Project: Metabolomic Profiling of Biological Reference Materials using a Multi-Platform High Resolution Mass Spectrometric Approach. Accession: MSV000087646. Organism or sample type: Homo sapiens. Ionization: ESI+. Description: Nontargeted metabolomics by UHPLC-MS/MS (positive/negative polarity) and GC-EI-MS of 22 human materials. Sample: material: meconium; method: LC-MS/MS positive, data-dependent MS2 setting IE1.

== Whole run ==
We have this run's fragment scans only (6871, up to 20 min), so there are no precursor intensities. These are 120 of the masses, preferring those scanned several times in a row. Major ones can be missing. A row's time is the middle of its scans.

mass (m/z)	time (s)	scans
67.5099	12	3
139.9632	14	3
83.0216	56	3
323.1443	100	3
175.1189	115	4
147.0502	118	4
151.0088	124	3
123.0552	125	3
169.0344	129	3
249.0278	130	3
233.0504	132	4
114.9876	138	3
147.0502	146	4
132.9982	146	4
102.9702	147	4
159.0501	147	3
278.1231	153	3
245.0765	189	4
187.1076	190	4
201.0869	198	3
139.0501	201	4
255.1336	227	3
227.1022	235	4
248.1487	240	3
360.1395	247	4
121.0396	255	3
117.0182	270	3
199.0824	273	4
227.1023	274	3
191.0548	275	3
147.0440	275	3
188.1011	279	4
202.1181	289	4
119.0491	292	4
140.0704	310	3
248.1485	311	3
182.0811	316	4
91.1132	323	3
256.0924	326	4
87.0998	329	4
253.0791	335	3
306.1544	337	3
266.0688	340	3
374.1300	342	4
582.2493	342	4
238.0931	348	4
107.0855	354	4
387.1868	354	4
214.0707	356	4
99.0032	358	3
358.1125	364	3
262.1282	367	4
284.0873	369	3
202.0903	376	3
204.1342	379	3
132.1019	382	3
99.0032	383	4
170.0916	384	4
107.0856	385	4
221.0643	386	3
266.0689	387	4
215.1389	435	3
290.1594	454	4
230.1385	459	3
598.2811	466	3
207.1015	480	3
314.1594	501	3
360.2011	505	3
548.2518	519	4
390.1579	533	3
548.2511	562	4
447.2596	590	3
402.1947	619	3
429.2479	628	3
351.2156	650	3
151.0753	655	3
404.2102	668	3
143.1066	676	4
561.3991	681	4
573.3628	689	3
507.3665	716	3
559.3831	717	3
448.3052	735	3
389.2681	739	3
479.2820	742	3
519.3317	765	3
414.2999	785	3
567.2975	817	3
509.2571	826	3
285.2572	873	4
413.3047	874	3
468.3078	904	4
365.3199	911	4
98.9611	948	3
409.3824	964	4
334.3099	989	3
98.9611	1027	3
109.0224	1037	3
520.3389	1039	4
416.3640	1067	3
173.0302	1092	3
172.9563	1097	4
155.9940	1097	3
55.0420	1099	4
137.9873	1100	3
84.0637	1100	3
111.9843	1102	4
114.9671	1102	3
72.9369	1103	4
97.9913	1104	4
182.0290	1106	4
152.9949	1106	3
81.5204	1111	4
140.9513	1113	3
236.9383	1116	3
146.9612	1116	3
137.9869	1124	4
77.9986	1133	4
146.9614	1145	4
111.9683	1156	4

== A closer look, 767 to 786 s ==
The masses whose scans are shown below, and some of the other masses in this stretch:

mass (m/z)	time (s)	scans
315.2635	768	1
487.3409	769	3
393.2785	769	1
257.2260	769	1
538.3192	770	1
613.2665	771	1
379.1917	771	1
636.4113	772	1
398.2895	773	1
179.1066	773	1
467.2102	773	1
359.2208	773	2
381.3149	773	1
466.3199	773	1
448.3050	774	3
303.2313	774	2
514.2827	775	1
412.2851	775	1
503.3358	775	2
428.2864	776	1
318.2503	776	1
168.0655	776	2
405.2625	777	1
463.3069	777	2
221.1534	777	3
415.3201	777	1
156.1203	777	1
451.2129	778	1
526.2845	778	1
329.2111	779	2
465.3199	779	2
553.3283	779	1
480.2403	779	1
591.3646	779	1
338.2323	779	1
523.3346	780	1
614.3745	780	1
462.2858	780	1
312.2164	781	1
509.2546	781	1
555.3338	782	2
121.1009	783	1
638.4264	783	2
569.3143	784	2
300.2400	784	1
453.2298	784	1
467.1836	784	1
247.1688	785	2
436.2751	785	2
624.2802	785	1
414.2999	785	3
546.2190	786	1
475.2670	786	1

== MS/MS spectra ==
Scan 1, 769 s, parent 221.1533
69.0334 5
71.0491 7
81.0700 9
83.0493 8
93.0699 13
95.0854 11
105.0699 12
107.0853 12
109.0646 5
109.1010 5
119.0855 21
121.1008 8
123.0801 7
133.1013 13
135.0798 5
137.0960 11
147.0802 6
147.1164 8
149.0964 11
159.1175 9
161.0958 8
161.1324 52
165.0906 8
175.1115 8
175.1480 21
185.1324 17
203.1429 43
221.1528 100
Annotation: Composition C14H21O2+; not identified further.
Fragment ions: 69.0334 = C4H5O+ loss of C10H16O; 71.0491 = C4H7O+ loss of C10H14O; 81.0700 = C6H9+ loss of C8H12O2; 83.0493 = C5H7O+ loss of C9H14O; 93.0699 = C7H9+ loss of C7H12O2; 95.0854 = C7H11+ loss of C7H10O2; 105.0699 = C8H9+ loss of C6H12O2; 107.0853 = C8H11+ loss of C6H10O2; 109.0646 = C7H9O+ loss of C7H12O; 109.1010 = C8H13+ loss of C6H8O2; 119.0855 = C9H11+ loss of C5H10O2; 121.1008 = C9H13+ loss of C5H8O2; 123.0801 = C8H11O+ loss of C6H10O; 133.1013 = C10H13+ loss of C4H8O2; 135.0798 = C9H11O+ loss of C5H10O; 137.0960 = C9H13O+ loss of C5H8O; 147.0802 = C10H11O+ loss of C4H10O; 147.1164 = C11H15+ loss of C3H6O2; 149.0964 = C10H13O+ loss of C4H8O; 159.1175 = C12H15+ loss of C2H6O2; 161.0958 = C11H13O+ loss of C3H8O; 161.1324 = C12H17+ loss of C2H4O2; 165.0906 = C10H13O2+ loss of C4H8; 175.1115 = C12H15O+ loss of C2H6O; 175.1480 = C13H19+ loss of CH2O2; 185.1324 = C14H17+ loss of 2 H2O; 203.1429 = C14H19O+ loss of H2O; 221.1528 = precursor

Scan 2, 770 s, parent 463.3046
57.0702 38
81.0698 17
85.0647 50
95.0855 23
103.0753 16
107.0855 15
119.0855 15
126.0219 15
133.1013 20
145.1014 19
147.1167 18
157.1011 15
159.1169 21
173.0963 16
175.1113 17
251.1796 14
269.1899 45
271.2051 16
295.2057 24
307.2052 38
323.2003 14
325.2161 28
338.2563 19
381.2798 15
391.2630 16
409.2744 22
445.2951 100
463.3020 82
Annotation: Losses from the precursor: H2O to 445.2951, 3 H2O to 409.2744. Small ions: 159.1169 C12H15+, 157.1011 C12H13+, 147.1167 C11H15+, 145.1014 C11H13+, 133.1013 C10H13+, 119.0855 C9H11+, 107.0855 C8H11+, 103.0753 C5H11O2+, 95.0855 C7H11+, 85.0647 C5H9O+, 81.0698 C6H9+, 57.0702 C4H9+.

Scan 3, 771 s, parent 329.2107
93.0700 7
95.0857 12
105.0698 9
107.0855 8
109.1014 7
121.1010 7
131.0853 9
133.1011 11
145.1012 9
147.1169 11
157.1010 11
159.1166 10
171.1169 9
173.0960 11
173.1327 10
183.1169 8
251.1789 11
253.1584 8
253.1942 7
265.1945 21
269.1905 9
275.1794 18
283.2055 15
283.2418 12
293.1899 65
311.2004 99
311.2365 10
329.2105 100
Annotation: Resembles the [M+H-H2O]+ spectrum of 5,9-dimethyltetracyclo[11.2.1.0,.0,]hexadecane-5,14-dicarboxylic acid (CC1(C(=O)O)CCCC2(C)C3CCC4CC3(CCC12)CC4C(=O)O, m/z 317.2111); the precursor differs by +C. That gives C21H29O3+. The formula is firmer than the structure.
Fragment ions: 95.0857 = C7H11+; 107.0855 = C8H11+; 121.1010 = C9H13+; 131.0853 = C10H11+ loss of C11H18O3; 133.1011 = C10H13+ loss of C11H16O3; 145.1012 = C11H13+ loss of C10H16O3; 147.1169 = C11H15+ loss of C10H14O3; 157.1010 = C12H13+ loss of C9H16O3; 159.1166 = C12H15+ loss of C9H14O3; 171.1169 = C13H15+ loss of C8H14O3; 173.1327 = C13H17+ loss of C8H12O3; 183.1169 = C14H15+ loss of C7H14O3; 251.1789 = C19H23+ loss of C2H6O3; 253.1584 = C18H21O+ loss of C3H8O2; 253.1942 = C19H25+ loss of C2H4O3; 265.1945 = C20H25+ loss of CH2O2 + H2O; 275.1794 = C21H23+ loss of 3 H2O; 283.2055 = C20H27O+ loss of CH2O2; 293.1899 = C21H25O+ loss of 2 H2O; 311.2004 = C21H27O2+ loss of H2O; 329.2105 = precursor

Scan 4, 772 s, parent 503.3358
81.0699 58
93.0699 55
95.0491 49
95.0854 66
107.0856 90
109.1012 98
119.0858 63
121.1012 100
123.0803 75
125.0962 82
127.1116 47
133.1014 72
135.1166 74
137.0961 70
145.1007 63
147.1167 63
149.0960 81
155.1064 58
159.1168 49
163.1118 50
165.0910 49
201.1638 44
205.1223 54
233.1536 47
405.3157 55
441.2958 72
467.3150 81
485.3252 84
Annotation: Composition C30H47O6+; not identified further.
Fragment ions: 81.0699 = C6H9+; 93.0699 = C7H9+; 95.0491 = C6H7O+; 95.0854 = C7H11+; 107.0856 = C8H11+; 109.1012 = C8H13+; 119.0858 = C9H11+; 121.1012 = C9H13+; 123.0803 = C8H11O+; 125.0962 = C8H13O+; 127.1116 = C8H15O+; 133.1014 = C10H13+; 135.1166 = C10H15+; 137.0961 = C9H13O+; 145.1007 = C11H13+; 147.1167 = C11H15+; 149.0960 = C10H13O+; 155.1064 = C9H15O2+; 159.1168 = C12H15+; 163.1118 = C11H15O+; 165.0910 = C10H13O2+; 201.1638 = C15H21+; 205.1223 = C13H17O2+; 233.1536 = C15H21O2+; 405.3157 = C29H41O+; 467.3150 = C30H43O4+ loss of 2 H2O; 485.3252 = C30H45O5+ loss of H2O

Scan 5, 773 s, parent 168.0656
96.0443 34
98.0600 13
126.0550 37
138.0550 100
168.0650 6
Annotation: Composition C8H10NO3+; not identified further. Possibly formed in the source.
Fragment ions: 96.0443 = C5H6NO+ loss of C3H4O2; 98.0600 = C5H8NO+ loss of C3H2O2; 126.0550 = C6H8NO2+ loss of C2H2O; 138.0550 = C7H8NO2+ loss of CH2O; 168.0650 = precursor

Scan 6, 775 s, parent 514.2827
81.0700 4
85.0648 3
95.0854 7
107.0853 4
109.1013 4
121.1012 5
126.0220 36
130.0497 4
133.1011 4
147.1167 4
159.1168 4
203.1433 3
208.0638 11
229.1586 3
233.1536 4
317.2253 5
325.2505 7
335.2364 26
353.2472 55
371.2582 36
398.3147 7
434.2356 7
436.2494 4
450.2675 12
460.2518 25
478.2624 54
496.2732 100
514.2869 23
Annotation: Ion C26H44NO7S+, likely [M+H]+ of C26H43NO7S; structure open. Class: Steroids and steroid derivatives.
Fragment ions: 81.0700 = C6H9+; 95.0854 = C7H11+; 121.1012 = C9H13+; 126.0220 = C2H8NO3S+; 130.0497 = C5H8NO3+; 208.0638 = C7H14NO4S+; 317.2253 = C24H29+; 335.2364 = C24H31O+; 353.2472 = C24H33O2+; 371.2582 = C24H35O3+; 434.2356 = C24H36NO4S+; 450.2675 = C25H40NO4S+ loss of CH2O2 + H2O; 460.2518 = C26H38NO4S+ loss of 3 H2O; 478.2624 = C26H40NO5S+ loss of 2 H2O; 496.2732 = C26H42NO6S+ loss of H2O; 514.2869 = precursor
Structure candidates for C26H43NO7S [M+H]+, most likely first: 7-oxo-taurodeoxycholate, CC(CCC(=O)NCCS(=O)(=O)O)C1CCC2C3C(=O)CC4CC(O)CCC4(C)C3CC(O)C12C, p=18%; CC(CCC(=O)NCCS(=O)(=O)O)C1CCC2C3C(=O)C(O)C4CC(O)CCC4(C)C3CCC12C (in silico), p=6%; none of these, p=76%

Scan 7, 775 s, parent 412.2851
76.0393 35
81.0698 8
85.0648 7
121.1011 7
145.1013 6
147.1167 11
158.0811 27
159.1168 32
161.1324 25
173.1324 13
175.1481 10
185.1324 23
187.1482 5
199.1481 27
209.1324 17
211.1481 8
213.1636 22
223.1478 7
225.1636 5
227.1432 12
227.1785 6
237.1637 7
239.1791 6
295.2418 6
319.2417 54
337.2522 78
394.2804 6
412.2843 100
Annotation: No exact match. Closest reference: Glycoursodeoxycholic acid, CC(CCC(=O)NCC(=O)O)C1CCC2C3C(O)CC4CC(O)CCC4(C)C3CCC12C ([M+H-2H2O]+ 414.3003), shifted by -2.0157 (-H2). That gives C26H38NO3+. The scaffold is a hypothesis.
Fragment ions: 76.0393 = C2H6NO2+; 81.0698 = C6H9+; 85.0648 = C5H9O+; 121.1011 = C9H13+; 145.1013 = C11H13+; 147.1167 = C11H15+; 158.0811 = C7H12NO3+; 159.1168 = C12H15+; 161.1324 = C12H17+; 173.1324 = C13H17+; 175.1481 = C13H19+; 185.1324 = C14H17+; 187.1482 = C14H19+; 199.1481 = C15H19+; 209.1324 = C16H17+; 211.1481 = C16H19+; 213.1636 = C16H21+ loss of C10H17NO3; 223.1478 = C17H19+ loss of C9H19NO3; 225.1636 = C17H21+ loss of C9H17NO3; 227.1432 = C16H19O+ loss of C10H19NO2; 227.1785 = C17H23+ loss of C9H15NO3; 237.1637 = C18H21+ loss of C8H17NO3; 239.1791 = C18H23+ loss of C8H15NO3; 319.2417 = C24H31+ loss of C2H7NO3; 337.2522 = C24H33O+ loss of C2H5NO2; 412.2843 = precursor

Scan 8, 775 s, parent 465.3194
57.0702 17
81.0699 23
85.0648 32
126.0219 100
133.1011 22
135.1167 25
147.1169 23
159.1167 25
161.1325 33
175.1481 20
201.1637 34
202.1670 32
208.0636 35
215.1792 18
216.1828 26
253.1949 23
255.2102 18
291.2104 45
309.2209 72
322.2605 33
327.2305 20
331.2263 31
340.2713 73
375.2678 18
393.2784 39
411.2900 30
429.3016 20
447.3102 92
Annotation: Losses from the precursor: H2O to 447.3102. Small ions: 161.1325 C12H17+, 159.1167 C12H15+, 147.1169 C11H15+, 135.1167 C10H15+, 133.1011 C10H13+, 85.0648 C5H9O+, 81.0699 C6H9+, 57.0702 C4H9+.

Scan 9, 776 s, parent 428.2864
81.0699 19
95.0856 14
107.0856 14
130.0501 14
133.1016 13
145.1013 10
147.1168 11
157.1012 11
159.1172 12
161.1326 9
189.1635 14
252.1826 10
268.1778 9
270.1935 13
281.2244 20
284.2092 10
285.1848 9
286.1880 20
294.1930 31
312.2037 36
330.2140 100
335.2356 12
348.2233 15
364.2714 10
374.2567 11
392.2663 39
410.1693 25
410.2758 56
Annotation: Losses from the precursor: H2O to 410.2758, 2 H2O to 392.2663. Small ions: 161.1326 C12H17+, 159.1172 C12H15+, 157.1012 C12H13+, 147.1168 C11H15+, 145.1013 C11H13+, 133.1016 C10H13+, 130.0501 C5H8NO3+, 107.0856 C8H11+, 95.0856 C7H11+, 81.0699 C6H9+.

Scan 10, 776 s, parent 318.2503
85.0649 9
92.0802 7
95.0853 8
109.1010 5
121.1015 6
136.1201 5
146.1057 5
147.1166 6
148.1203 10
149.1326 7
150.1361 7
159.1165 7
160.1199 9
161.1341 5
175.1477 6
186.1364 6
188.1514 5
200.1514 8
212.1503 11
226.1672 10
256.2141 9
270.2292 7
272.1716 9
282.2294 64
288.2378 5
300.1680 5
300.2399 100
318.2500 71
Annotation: Losses from the precursor: H2O to 300.2399, 2 H2O to 282.2294. Small ions: 149.1326 C11H17+, 121.1015 C9H13+, 109.1010 C8H13+, 95.0853 C7H11+, 85.0649 C5H9O+.

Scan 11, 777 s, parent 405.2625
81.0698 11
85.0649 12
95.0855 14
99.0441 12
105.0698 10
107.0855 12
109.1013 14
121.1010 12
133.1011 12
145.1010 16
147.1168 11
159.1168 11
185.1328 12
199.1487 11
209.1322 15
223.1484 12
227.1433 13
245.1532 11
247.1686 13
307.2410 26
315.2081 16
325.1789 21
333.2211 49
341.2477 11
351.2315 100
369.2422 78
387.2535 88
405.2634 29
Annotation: Ion C24H37O5+, likely [M+H]+ of C24H36O5; structure open. Class: Steroids and steroid derivatives.
Fragment ions: 81.0698 = C6H9+; 85.0649 = C5H9O+; 95.0855 = C7H11+; 99.0441 = C5H7O2+; 105.0698 = C8H9+; 107.0855 = C8H11+; 109.1013 = C8H13+; 121.1010 = C9H13+; 133.1011 = C10H13+; 145.1010 = C11H13+; 147.1168 = C11H15+; 159.1168 = C12H15+; 185.1328 = C14H17+; 199.1487 = C15H19+; 209.1322 = C16H17+; 227.1433 = C16H19O+ loss of C8H18O4; 245.1532 = C16H21O2+ loss of C8H16O3; 247.1686 = C16H23O2+ loss of C8H14O3; 307.2410 = C23H31+; 325.1789 = C21H25O3+; 333.2211 = C24H29O+; 341.2477 = C23H33O2+ loss of CH2O2 + H2O; 351.2315 = C24H31O2+ loss of 3 H2O; 369.2422 = C24H33O3+ loss of 2 H2O; 387.2535 = C24H35O4+ loss of H2O; 405.2634 = precursor
Structure candidates for C24H36O5 [M+H]+, most likely first: 12alpha-hydroxy-3,7-diketocholanic acid, CC(CCC(=O)O)C1CCC2C3C(=O)CC4CC(=O)CCC4(C)C3CC(O)C12C, p=15%; 3alpha,12alpha-Dihydroxy-6-oxo-5beta-chol-7-en-24-oic Acid, CC(CCC(=O)O)C1CCC2C3=CC(=O)C4CC(O)CCC4(C)C3CC(O)C21C, p=9%; 6,7-diketolithocholic acid, CC(CCC(=O)O)C1CCC2C3C(=O)C(=O)C4CC(O)CCC4(C)C3CCC12C, p=4%; 3alpha-Hydroxy-1,7-dioxo-5beta-cholan-24-oic Acid, CC(CCC(=O)O)C1CCC2C3C(=O)CC4CC(O)CC(=O)C4(C)C3CCC12C, p=4%; 2beta,3beta-Dihydroxy-6-oxo-5alpha-chol-7-en-24-oic acid, CC(CCC(=O)O)C1CCC2C3=CC(=O)C4CC(O)C(O)CC4(C)C3CCC21C, p=3%; none of these, p=65%

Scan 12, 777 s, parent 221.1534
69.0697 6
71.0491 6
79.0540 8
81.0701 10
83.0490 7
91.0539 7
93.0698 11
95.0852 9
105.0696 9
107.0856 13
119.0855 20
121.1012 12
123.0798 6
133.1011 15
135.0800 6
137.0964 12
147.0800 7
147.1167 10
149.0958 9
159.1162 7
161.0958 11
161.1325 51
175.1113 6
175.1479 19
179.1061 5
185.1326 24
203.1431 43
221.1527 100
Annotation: Composition C14H21O2+; not identified further.
Fragment ions: 69.0697 = C5H9+ loss of C9H12O2; 71.0491 = C4H7O+ loss of C10H14O; 79.0540 = C6H7+ loss of C8H14O2; 81.0701 = C6H9+ loss of C8H12O2; 83.0490 = C5H7O+ loss of C9H14O; 91.0539 = C7H7+ loss of C7H14O2; 93.0698 = C7H9+ loss of C7H12O2; 95.0852 = C7H11+ loss of C7H10O2; 105.0696 = C8H9+ loss of C6H12O2; 107.0856 = C8H11+ loss of C6H10O2; 119.0855 = C9H11+ loss of C5H10O2; 121.1012 = C9H13+ loss of C5H8O2; 123.0798 = C8H11O+ loss of C6H10O; 133.1011 = C10H13+ loss of C4H8O2; 135.0800 = C9H11O+ loss of C5H10O; 137.0964 = C9H13O+ loss of C5H8O; 147.0800 = C10H11O+ loss of C4H10O; 147.1167 = C11H15+ loss of C3H6O2; 149.0958 = C10H13O+ loss of C4H8O; 159.1162 = C12H15+ loss of C2H6O2; 161.0958 = C11H13O+ loss of C3H8O; 161.1325 = C12H17+ loss of C2H4O2; 175.1113 = C12H15O+ loss of C2H6O; 175.1479 = C13H19+ loss of CH2O2; 179.1061 = C11H15O2+ loss of C3H6; 185.1326 = C14H17+ loss of 2 H2O; 203.1431 = C14H19O+ loss of H2O; 221.1527 = precursor

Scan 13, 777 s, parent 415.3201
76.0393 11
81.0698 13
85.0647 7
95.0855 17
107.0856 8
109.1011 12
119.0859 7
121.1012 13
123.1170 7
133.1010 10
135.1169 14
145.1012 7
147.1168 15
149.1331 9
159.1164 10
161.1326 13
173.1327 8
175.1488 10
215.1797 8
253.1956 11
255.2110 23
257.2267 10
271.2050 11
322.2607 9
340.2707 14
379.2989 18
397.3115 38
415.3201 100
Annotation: Composition C27H43O3+; not identified further. Class: Steroids and steroid derivatives.
Fragment ions: 81.0698 = C6H9+; 85.0647 = C5H9O+; 95.0855 = C7H11+; 107.0856 = C8H11+; 109.1011 = C8H13+; 119.0859 = C9H11+; 121.1012 = C9H13+; 123.1170 = C9H15+; 133.1010 = C10H13+; 135.1169 = C10H15+; 145.1012 = C11H13+; 147.1168 = C11H15+; 149.1331 = C11H17+; 159.1164 = C12H15+; 161.1326 = C12H17+; 173.1327 = C13H17+; 175.1488 = C13H19+; 215.1797 = C16H23+; 253.1956 = C19H25+ loss of C8H18O3; 255.2110 = C19H27+ loss of C8H16O3; 257.2267 = C19H29+ loss of C8H14O3; 271.2050 = C19H27O+ loss of C8H16O2; 379.2989 = C27H39O+ loss of 2 H2O; 397.3115 = C27H41O2+ loss of H2O; 415.3201 = precursor

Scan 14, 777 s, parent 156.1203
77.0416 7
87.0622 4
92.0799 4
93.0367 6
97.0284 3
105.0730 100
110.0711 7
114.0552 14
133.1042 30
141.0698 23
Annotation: Unassigned.

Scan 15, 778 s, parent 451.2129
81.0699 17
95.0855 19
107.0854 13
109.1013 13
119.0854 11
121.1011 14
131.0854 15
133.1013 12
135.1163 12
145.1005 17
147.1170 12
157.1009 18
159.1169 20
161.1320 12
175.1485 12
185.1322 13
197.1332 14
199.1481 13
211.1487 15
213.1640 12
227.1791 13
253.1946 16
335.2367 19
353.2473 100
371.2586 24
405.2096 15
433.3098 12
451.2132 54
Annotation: Composition C24H35O6S+; not identified further. Possibly formed in the source.
Fragment ions: 81.0699 = C6H9+; 95.0855 = C7H11+; 107.0854 = C8H11+; 109.1013 = C8H13+; 119.0854 = C9H11+; 121.1011 = C9H13+; 131.0854 = C10H11+; 133.1013 = C10H13+; 135.1163 = C10H15+; 145.1005 = C11H13+; 147.1170 = C11H15+; 157.1009 = C12H13+; 159.1169 = C12H15+; 161.1320 = C12H17+; 175.1485 = C13H19+; 185.1322 = C14H17+; 197.1332 = C15H17+; 199.1481 = C15H19+; 211.1487 = C16H19+; 213.1640 = C16H21+; 227.1791 = C17H23+; 253.1946 = C19H25+ loss of C5H10O6S; 353.2473 = C24H33O2+ loss of H2O4S; 371.2586 = C24H35O3+ loss of SO3; 405.2096 = C23H33O4S+ loss of CH2O2; 451.2132 = precursor

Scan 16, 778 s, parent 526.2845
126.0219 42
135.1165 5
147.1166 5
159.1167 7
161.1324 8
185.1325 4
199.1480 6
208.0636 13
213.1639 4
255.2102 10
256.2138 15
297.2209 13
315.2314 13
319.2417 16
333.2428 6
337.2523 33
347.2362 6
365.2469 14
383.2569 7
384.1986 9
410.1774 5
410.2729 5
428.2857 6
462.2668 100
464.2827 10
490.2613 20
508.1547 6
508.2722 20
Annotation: Tentative composition C27H44NO7S+.
Fragment ions: 126.0219 = C2H8NO3S+; 135.1165 = C10H15+; 147.1166 = C11H15+; 159.1167 = C12H15+; 161.1324 = C12H17+; 185.1325 = C14H17+; 199.1480 = C15H19+; 208.0636 = C7H14NO4S+; 213.1639 = C16H21+; 255.2102 = C19H27+; 297.2209 = C21H29O+; 315.2314 = C21H31O2+; 319.2417 = C24H31+; 333.2428 = C21H33O3+ loss of C6H11NO4S; 337.2523 = C24H33O+; 347.2362 = C25H31O+; 365.2469 = C25H33O2+; 383.2569 = C25H35O3+; 410.1774 = C24H28NO3S+; 410.2729 = C23H40NO3S+ loss of C4H4O4; 462.2668 = C26H40NO4S+ loss of CH2O2 + H2O; 464.2827 = C26H42NO4S+ loss of CH2O3; 490.2613 = C27H40NO5S+ loss of 2 H2O; 508.2722 = C27H42NO6S+ loss of H2O

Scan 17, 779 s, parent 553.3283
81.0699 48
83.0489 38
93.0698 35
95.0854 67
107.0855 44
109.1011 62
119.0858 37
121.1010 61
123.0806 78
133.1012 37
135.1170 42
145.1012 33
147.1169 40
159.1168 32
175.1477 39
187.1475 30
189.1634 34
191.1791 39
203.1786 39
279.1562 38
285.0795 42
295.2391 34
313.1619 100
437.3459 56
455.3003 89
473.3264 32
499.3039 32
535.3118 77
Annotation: Small ions: 159.1168 C12H15+, 147.1169 C11H15+, 145.1012 C11H13+, 135.1170 C10H15+, 133.1012 C10H13+, 123.0806 C8H11O+, 121.1010 C9H13+, 119.0858 C9H11+, 109.1011 C8H13+, 107.0855 C8H11+, 95.0854 C7H11+, 93.0698 C7H9+, 83.0489 C5H7O+, 81.0699 C6H9+.

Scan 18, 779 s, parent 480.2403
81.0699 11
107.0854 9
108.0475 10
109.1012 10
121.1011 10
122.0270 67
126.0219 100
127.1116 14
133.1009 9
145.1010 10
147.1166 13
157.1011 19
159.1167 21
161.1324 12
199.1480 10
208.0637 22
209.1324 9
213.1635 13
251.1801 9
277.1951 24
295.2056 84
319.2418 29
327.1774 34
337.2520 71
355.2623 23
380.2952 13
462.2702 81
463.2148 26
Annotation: Losses from the precursor: NH3 to 463.2148. Small ions: 161.1324 C12H17+, 159.1167 C12H15+, 157.1011 C12H13+, 147.1166 C11H15+, 145.1010 C11H13+, 133.1009 C10H13+, 127.1116 C8H15O+, 121.1011 C9H13+, 109.1012 C8H13+, 107.0854 C8H11+, 81.0699 C6H9+.

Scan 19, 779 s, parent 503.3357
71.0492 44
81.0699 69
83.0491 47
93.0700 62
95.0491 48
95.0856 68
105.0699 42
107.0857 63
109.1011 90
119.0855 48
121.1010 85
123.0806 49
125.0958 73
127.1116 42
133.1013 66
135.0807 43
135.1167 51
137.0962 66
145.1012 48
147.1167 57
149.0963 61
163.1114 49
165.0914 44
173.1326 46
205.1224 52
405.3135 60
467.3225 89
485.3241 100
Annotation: Composition C30H47O6+; not identified further.
Fragment ions: 71.0492 = C4H7O+; 81.0699 = C6H9+; 83.0491 = C5H7O+; 93.0700 = C7H9+; 95.0491 = C6H7O+; 95.0856 = C7H11+; 105.0699 = C8H9+; 107.0857 = C8H11+; 109.1011 = C8H13+; 119.0855 = C9H11+; 121.1010 = C9H13+; 123.0806 = C8H11O+; 125.0958 = C8H13O+; 127.1116 = C8H15O+; 133.1013 = C10H13+; 135.0807 = C9H11O+; 135.1167 = C10H15+; 137.0962 = C9H13O+; 145.1012 = C11H13+; 147.1167 = C11H15+; 149.0963 = C10H13O+; 163.1114 = C11H15O+; 165.0914 = C10H13O2+; 173.1326 = C13H17+; 205.1224 = C13H17O2+

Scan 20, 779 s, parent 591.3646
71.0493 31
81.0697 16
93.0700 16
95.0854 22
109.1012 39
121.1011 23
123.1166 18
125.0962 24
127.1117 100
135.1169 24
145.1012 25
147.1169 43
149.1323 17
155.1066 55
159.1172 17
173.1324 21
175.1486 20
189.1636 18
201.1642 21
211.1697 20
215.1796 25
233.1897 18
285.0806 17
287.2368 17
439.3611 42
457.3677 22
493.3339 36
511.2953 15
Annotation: Small ions: 173.1324 C13H17+, 159.1172 C12H15+, 155.1066 C9H15O2+, 149.1323 C11H17+, 147.1169 C11H15+, 145.1012 C11H13+, 135.1169 C10H15+, 127.1117 C8H15O+, 125.0962 C8H13O+, 123.1166 C9H15+, 121.1011 C9H13+, 109.1012 C8H13+, 95.0854 C7H11+, 93.0700 C7H9+, 81.0697 C6H9+, 71.0493 C4H7O+.

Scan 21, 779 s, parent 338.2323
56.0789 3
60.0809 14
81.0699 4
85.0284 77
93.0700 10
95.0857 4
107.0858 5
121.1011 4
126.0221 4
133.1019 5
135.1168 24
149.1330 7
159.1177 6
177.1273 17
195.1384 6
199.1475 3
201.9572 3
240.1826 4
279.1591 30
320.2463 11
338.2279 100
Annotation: [M+H]+ of CAR 12:3, C19H31NO4 (rule-based lipid annotation).
Fragment ions: 60.0809 = C3H10N+; 81.0699 = C6H9+; 85.0284 = C4H5O2+; 93.0700 = C7H9+; 95.0857 = C7H11+; 107.0858 = C8H11+; 121.1011 = C9H13+; 133.1019 = C10H13+; 135.1168 = C10H15+; 149.1330 = C11H17+ loss of C8H15NO4; 159.1177 = C12H15+ loss of C7H17NO4; 177.1273 = C12H17O+ loss of C7H15NO3; 195.1384 = C12H19O2+ loss of C7H13NO2; 279.1591 = C16H23O4+ loss of C3H9N

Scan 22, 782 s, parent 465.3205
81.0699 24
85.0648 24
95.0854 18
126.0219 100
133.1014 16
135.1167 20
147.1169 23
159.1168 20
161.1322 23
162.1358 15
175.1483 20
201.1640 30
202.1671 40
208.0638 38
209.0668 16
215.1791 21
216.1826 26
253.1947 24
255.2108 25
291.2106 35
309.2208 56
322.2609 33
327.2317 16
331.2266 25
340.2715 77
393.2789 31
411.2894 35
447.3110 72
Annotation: Tentative composition C27H45O6+. This ion alone may not settle the call.
Fragment ions: 81.0699 = C6H9+; 85.0648 = C5H9O+; 95.0854 = C7H11+; 133.1014 = C10H13+; 135.1167 = C10H15+; 147.1169 = C11H15+; 159.1168 = C12H15+; 161.1322 = C12H17+; 175.1483 = C13H19+; 201.1640 = C15H21+; 215.1791 = C16H23+; 253.1947 = C19H25+; 255.2108 = C19H27+; 331.2266 = C21H31O3+ loss of C6H14O3; 393.2789 = C27H37O2+; 411.2894 = C27H39O3+ loss of 3 H2O; 447.3110 = C27H43O5+ loss of H2O

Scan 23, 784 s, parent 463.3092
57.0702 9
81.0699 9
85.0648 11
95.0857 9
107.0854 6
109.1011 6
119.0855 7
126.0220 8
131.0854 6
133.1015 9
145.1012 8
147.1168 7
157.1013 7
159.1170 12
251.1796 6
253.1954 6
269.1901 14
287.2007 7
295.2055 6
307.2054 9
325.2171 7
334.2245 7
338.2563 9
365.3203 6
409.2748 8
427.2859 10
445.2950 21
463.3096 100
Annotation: Small ions: 159.1170 C12H15+, 157.1013 C12H13+, 147.1168 C11H15+, 145.1012 C11H13+, 133.1015 C10H13+, 131.0854 C10H11+, 119.0855 C9H11+, 109.1011 C8H13+, 107.0854 C8H11+, 95.0857 C7H11+, 85.0648 C5H9O+, 81.0699 C6H9+, 57.0702 C4H9+.

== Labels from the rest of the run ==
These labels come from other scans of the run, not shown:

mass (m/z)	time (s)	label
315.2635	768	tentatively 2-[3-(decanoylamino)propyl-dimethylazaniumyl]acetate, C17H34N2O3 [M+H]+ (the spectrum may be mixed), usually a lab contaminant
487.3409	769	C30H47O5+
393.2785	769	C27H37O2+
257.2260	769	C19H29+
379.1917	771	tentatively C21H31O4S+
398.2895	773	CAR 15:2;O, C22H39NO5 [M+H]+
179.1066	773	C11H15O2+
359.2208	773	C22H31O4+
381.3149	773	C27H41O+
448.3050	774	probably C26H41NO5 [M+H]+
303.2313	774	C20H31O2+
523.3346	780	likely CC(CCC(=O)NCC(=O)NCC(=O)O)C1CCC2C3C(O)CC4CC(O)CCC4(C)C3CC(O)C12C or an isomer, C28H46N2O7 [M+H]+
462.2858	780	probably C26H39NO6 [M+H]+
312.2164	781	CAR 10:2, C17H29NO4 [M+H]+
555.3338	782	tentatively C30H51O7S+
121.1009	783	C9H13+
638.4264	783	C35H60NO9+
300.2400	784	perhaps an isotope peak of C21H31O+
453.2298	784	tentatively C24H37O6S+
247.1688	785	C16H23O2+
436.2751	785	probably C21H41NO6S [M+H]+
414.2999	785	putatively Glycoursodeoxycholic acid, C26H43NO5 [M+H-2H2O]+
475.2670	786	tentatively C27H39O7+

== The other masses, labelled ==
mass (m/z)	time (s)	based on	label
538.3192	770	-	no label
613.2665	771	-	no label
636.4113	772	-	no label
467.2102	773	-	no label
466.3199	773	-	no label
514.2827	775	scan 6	probably C26H43NO7S [M+H]+
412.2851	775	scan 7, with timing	probably [M+H-2H2O]+ of the molecule that gives 448.3050 (C26H41NO5)
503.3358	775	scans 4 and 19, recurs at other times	C30H47O6+ (perhaps background, or a peak's tail)
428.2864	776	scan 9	no label
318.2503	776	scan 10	no label
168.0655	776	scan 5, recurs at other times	C8H10NO3+ (perhaps background, or a peak's tail)
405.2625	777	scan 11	probably C24H36O5 [M+H]+
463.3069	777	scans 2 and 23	no label
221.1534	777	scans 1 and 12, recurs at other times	C14H21O2+ (perhaps background, or a peak's tail)
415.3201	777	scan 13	C27H43O3+
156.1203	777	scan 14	no label
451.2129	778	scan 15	probably C24H35O6S+
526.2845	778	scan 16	tentatively C27H44NO7S+
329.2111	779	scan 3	C21H29O3+
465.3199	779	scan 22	tentatively C27H45O6+
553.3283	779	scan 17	no label
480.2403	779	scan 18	no label
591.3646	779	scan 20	no label
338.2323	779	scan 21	CAR 12:3, C19H31NO4 [M+H]+
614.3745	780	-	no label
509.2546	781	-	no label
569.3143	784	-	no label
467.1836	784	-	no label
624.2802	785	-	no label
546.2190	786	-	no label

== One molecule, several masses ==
- At 774 s, 2 masses probably come from one molecule, C26H41NO5: 448.3050 [M+H]+ and 412.2851 [M+H-2H2O]+.